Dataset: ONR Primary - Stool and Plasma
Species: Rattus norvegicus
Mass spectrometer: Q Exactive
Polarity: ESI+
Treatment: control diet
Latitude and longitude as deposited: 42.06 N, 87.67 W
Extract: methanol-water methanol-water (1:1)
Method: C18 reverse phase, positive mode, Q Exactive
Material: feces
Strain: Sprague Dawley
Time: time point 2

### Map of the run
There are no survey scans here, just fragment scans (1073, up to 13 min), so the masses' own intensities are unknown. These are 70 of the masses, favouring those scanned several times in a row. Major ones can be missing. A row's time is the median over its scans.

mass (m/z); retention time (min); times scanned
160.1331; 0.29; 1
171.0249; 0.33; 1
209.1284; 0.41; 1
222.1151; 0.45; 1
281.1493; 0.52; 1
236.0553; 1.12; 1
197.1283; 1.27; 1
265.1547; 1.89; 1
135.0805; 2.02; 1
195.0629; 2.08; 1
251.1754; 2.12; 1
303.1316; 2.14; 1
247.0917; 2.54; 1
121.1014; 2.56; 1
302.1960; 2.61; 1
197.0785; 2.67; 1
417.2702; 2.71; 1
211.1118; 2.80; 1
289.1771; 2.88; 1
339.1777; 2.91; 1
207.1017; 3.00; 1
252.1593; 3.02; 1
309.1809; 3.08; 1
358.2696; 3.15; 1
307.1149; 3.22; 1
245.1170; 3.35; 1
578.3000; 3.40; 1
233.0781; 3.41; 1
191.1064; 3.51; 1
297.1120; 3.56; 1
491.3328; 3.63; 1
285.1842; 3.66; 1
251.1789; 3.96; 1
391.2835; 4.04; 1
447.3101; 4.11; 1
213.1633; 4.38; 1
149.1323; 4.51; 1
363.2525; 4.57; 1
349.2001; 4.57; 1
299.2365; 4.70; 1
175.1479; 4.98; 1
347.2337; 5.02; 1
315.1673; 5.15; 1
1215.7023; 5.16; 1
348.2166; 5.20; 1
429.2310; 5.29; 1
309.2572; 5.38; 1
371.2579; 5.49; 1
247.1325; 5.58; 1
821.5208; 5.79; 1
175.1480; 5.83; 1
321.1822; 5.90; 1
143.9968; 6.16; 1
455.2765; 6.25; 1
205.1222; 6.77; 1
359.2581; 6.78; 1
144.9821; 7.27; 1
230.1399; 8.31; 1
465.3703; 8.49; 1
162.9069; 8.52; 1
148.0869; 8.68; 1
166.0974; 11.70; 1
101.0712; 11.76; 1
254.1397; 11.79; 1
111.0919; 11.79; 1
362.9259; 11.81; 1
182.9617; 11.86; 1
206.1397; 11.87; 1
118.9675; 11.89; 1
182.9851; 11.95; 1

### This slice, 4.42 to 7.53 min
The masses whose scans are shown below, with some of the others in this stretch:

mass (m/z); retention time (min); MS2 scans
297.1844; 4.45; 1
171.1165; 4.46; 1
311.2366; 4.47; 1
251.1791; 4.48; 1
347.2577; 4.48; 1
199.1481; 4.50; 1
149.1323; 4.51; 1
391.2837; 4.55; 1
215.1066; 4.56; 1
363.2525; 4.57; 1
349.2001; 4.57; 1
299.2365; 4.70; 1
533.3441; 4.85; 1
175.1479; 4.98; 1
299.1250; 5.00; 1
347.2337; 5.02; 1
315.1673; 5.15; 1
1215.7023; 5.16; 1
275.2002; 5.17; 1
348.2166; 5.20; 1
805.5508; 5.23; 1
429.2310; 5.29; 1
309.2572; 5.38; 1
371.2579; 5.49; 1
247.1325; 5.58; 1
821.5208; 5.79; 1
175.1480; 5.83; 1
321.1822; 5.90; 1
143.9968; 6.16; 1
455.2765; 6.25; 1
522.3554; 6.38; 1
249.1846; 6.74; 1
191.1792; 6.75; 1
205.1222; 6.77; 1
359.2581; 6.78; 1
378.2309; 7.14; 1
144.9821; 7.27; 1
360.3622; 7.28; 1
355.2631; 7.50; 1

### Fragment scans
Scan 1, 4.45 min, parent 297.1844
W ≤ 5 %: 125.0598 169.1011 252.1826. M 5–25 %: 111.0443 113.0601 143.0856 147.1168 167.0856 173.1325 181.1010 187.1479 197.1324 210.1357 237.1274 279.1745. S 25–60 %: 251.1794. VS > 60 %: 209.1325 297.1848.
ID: The ion is C20H25O2+.
Peaks: 111.0443 C6H7O2+ | 113.0601 C6H9O2+ | 125.0598 C7H9O2+ | 143.0856 C11H11+ | 147.1168 C11H15+ | 167.0856 C13H11+ | 169.1011 C13H13+ | 173.1325 C13H17+ | 181.1010 C14H13+ | 187.1479 C14H19+ | 197.1324 C15H17+ | 209.1325 C16H17+ | 237.1274 C17H17O+ | 251.1794 C19H23+ | 279.1745 C20H23O+ | 297.1848 C20H25O2+ (precursor)

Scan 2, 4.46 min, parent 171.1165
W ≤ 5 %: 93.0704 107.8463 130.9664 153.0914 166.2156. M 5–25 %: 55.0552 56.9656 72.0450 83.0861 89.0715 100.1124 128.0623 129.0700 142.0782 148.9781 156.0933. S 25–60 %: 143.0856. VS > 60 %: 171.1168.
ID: The ion is C13H15+.
Peaks: 55.0552 C4H7+ | 83.0861 C6H11+ | 93.0704 C7H9+ | 128.0623 C10H8+• | 129.0700 C10H9+ | 142.0782 C11H10+• | 143.0856 C11H11+ | 156.0933 C12H12+• | 171.1168 C13H15+ (precursor)

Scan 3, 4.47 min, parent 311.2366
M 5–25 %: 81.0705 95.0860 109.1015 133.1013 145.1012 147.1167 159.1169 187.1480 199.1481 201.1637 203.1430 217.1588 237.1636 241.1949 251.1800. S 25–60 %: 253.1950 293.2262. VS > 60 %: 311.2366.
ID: The ion is C22H31O+.
Peaks: 81.0705 C6H9+ | 95.0860 C7H11+ | 109.1015 C8H13+ | 133.1013 C10H13+ | 145.1012 C11H13+ | 147.1167 C11H15+ | 159.1169 C12H15+ | 187.1480 C14H19+ | 199.1481 C15H19+ | 201.1637 C15H21+ | 203.1430 C14H19O+ | 217.1588 C15H21O+ | 237.1636 C18H21+ | 241.1949 C18H25+ | 251.1800 C19H23+ | 253.1950 C19H25+ | 293.2262 C22H29+ | 311.2366 C22H31O+ (precursor)

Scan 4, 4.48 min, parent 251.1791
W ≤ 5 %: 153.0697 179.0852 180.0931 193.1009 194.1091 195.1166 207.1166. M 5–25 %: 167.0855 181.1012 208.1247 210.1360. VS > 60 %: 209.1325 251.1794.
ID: The ion is C19H23+.
Peaks: 167.0855 C13H11+ | 181.1012 C14H13+ | 193.1009 C15H13+ | 208.1247 C16H16+• | 209.1325 C16H17+ | 251.1794 C19H23+ (precursor)

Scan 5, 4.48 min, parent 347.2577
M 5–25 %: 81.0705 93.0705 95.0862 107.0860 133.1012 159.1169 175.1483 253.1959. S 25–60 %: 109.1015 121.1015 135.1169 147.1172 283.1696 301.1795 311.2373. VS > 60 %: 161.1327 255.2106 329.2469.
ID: The ion is C22H35O3+. Likely class: Steroids and steroid derivatives.
Peaks: 81.0705 C6H9+ | 93.0705 C7H9+ | 95.0862 C7H11+ | 107.0860 C8H11+ | 109.1015 C8H13+ | 121.1015 C9H13+ | 133.1012 C10H13+ | 135.1169 C10H15+ | 147.1172 C11H15+ | 159.1169 C12H15+ | 161.1327 C12H17+ | 175.1483 C13H19+ | 253.1959 C19H25+ | 255.2106 C19H27+ | 311.2373 C22H31O+
Ranked candidates: CC1C(=O)OC2CC3C4CCC5CC(O)CCC5(C)C4CCC3(C)C21 as [M+H]+ 0.13 | Dinordeoxycholic acid, CC(C(=O)O)C1CCC2C3CCC4CC(O)CCC4(C)C3CC(O)C12C as [M+H-H2O]+ 0.06 | Bis-nor-chenodeoxycholic-acid, CC(C(=O)O)C1CCC2C3C(O)CC4CC(O)CCC4(C)C3CCC12C as [M+H-H2O]+ 0.04 | none of these 0.77

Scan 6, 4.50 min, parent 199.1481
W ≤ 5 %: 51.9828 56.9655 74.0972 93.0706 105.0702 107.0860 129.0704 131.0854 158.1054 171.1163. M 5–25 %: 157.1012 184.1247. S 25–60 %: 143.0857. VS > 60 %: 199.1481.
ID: The ion is C15H19+. May be an in-source fragment.
Peaks: 93.0706 C7H9+ | 105.0702 C8H9+ | 107.0860 C8H11+ | 129.0704 C10H9+ | 131.0854 C10H11+ | 143.0857 C11H11+ | 157.1012 C12H13+ | 171.1163 C13H15+ | 184.1247 C14H16+• | 199.1481 C15H19+ (precursor)

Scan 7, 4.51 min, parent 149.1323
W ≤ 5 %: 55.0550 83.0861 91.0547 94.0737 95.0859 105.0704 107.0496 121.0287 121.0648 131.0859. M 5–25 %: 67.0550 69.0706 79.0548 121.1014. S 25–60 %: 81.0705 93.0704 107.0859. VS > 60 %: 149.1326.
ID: The ion is C11H17+.
Peaks: 55.0550 C4H7+ | 67.0550 C5H7+ | 69.0706 C5H9+ | 79.0548 C6H7+ | 81.0705 C6H9+ | 83.0861 C6H11+ | 91.0547 C7H7+ | 93.0704 C7H9+ | 95.0859 C7H11+ | 105.0704 C8H9+ | 107.0859 C8H11+ | 121.1014 C9H13+ | 149.1326 C11H17+ (precursor)

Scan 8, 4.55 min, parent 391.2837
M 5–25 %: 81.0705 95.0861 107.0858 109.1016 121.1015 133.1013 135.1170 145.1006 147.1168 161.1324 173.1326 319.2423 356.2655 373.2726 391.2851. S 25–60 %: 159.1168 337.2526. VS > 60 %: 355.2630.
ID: Ion C24H39O4+, likely [M+H]+ of C24H38O4; structure open. Likely class: Steroids and steroid derivatives.
Peaks: 81.0705 C6H9+ | 95.0861 C7H11+ | 107.0858 C8H11+ | 109.1016 C8H13+ | 121.1015 C9H13+ | 133.1013 C10H13+ | 135.1170 C10H15+ | 145.1006 C11H13+ | 147.1168 C11H15+ | 159.1168 C12H15+ | 161.1324 C12H17+ | 173.1326 C13H17+ | 319.2423 C24H31+ | 337.2526 C24H33O+ | 355.2630 C24H35O2+ | 391.2851 C24H39O4+ (precursor)
Ranked candidates for C24H38O4 [M+H]+: CC(CCC(=O)O)C1CCC2C3CC(=O)C4CC(O)CCC4(C)C3CCC12C 0.09 | 3beta,7beta-Dihydroxychol-5-en-24-oic Acid, CC(CCC(=O)O)C1CCC2C3C(O)C=C4CC(O)CCC4(C)C3CCC12C 0.05 | none of these 0.86

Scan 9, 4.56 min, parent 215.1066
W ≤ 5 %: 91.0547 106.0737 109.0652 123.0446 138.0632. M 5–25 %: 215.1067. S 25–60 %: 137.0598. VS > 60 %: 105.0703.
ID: The ion is C14H15O2+. Likely class: Stilbenes.
Peaks: 105.0703 C8H9+ | 137.0598 C8H9O2+ | 215.1067 C14H15O2+ (precursor)

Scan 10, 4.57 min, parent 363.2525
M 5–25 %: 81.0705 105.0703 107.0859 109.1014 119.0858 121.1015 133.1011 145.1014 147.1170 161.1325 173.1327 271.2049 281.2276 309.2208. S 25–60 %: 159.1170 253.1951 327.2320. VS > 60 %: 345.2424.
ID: Ion C22H35O4+, likely [M+H]+ of C22H34O4; structure open. Likely class: Steroids and steroid derivatives.
Peaks: 81.0705 C6H9+ | 105.0703 C8H9+ | 107.0859 C8H11+ | 109.1014 C8H13+ | 119.0858 C9H11+ | 121.1015 C9H13+ | 133.1011 C10H13+ | 145.1014 C11H13+ | 147.1170 C11H15+ | 159.1170 C12H15+ | 161.1325 C12H17+ | 173.1327 C13H17+ | 253.1951 C19H25+ | 281.2276 C21H29+ | 327.2320 C22H31O2+ | 345.2424 C22H33O3+
Ranked candidates: Dinorhyocholic acid, CC(C(=O)O)C1CCC2C3C(O)C(O)C4CC(O)CCC4(C)C3CCC12C as [M+H-H2O]+ 0.12 | CC1C(=O)OC2CC3C4CCC5CC(O)C(O)CC5(C)C4CCC3(C)C21 as [M+H]+ 0.09 | CC(C(=O)O)C1CCC2C3CCC4CC(O)CCC4(C)C3C(=O)CC12C as [M+H]+ 0.08 | Dinoravicholic acid, CC(C(=O)O)C1C(O)CC2C3C(O)CC4CC(O)CCC4(C)C3CCC21C as [M+H-H2O]+ 0.07 | none of these 0.64

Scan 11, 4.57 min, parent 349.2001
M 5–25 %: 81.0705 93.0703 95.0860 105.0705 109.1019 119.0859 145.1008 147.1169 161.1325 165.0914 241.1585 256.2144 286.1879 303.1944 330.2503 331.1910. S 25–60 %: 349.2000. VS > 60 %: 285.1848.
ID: Ion C20H29O5+, likely [M+H]+ of C20H28O5; structure open.
Peaks: 81.0705 C6H9+ | 93.0703 C7H9+ | 95.0860 C7H11+ | 105.0705 C8H9+ | 109.1019 C8H13+ | 119.0859 C9H11+ | 145.1008 C11H13+ | 147.1169 C11H15+ | 161.1325 C12H17+ | 165.0914 C10H13O2+ | 241.1585 C17H21O+ | 285.1848 C19H25O2+ | 331.1910 C20H27O4+ | 349.2000 C20H29O5+ (precursor)

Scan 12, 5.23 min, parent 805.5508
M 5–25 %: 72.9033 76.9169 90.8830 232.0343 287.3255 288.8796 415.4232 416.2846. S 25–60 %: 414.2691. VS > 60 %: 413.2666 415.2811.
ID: Best ion formula, uncertain: C48H76NaO8+. What was isolated is the M+2 isotope of that ion.

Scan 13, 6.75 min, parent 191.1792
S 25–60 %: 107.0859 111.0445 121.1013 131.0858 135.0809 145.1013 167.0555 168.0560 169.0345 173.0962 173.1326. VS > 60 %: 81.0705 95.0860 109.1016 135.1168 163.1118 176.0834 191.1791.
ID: The ion is C14H23+.

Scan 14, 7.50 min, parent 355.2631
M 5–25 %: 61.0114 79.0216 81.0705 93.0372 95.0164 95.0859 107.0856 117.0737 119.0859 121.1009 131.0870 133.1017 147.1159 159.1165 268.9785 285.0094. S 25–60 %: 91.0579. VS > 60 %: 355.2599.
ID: By mass alone: 133.1017 C10H13+, 121.1009 C9H13+, 119.0859 C9H11+, 107.0856 C8H11+, 95.0859 C7H11+, 81.0705 C6H9+. No formula scored well. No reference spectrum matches.

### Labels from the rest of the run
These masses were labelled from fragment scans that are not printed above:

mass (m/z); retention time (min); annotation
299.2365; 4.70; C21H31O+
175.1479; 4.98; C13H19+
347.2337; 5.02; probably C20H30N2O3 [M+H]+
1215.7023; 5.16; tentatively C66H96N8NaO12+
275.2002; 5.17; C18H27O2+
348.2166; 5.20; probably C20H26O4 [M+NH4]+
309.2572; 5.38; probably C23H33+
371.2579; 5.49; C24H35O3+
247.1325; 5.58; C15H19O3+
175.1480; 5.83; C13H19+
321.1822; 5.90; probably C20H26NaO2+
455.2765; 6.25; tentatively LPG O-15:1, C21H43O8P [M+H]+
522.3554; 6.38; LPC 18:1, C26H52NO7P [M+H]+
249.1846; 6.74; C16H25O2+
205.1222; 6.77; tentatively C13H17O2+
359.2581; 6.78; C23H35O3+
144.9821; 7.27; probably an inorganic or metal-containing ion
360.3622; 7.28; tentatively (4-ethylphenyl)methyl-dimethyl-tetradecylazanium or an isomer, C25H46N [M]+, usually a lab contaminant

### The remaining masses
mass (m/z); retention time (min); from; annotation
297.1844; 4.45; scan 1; C20H25O2+
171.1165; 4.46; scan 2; C13H15+
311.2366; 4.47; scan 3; C22H31O+
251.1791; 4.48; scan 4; C19H23+
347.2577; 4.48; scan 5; C22H35O3+
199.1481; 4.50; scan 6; C15H19+
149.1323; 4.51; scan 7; C11H17+
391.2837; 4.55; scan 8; probably C24H38O4 [M+H]+
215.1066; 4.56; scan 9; C14H15O2+
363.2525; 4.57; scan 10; probably C22H34O4 [M+H]+
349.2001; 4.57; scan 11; probably C20H28O5 [M+H]+
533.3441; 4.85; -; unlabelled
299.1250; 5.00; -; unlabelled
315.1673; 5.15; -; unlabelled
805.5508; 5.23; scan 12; perhaps an isotope peak of C48H76NaO8+
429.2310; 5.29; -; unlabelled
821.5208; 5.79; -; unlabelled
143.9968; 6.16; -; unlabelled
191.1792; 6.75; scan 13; probably C14H23+
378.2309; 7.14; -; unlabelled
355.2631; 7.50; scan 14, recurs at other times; unlabelled (perhaps background, or a peak's tail)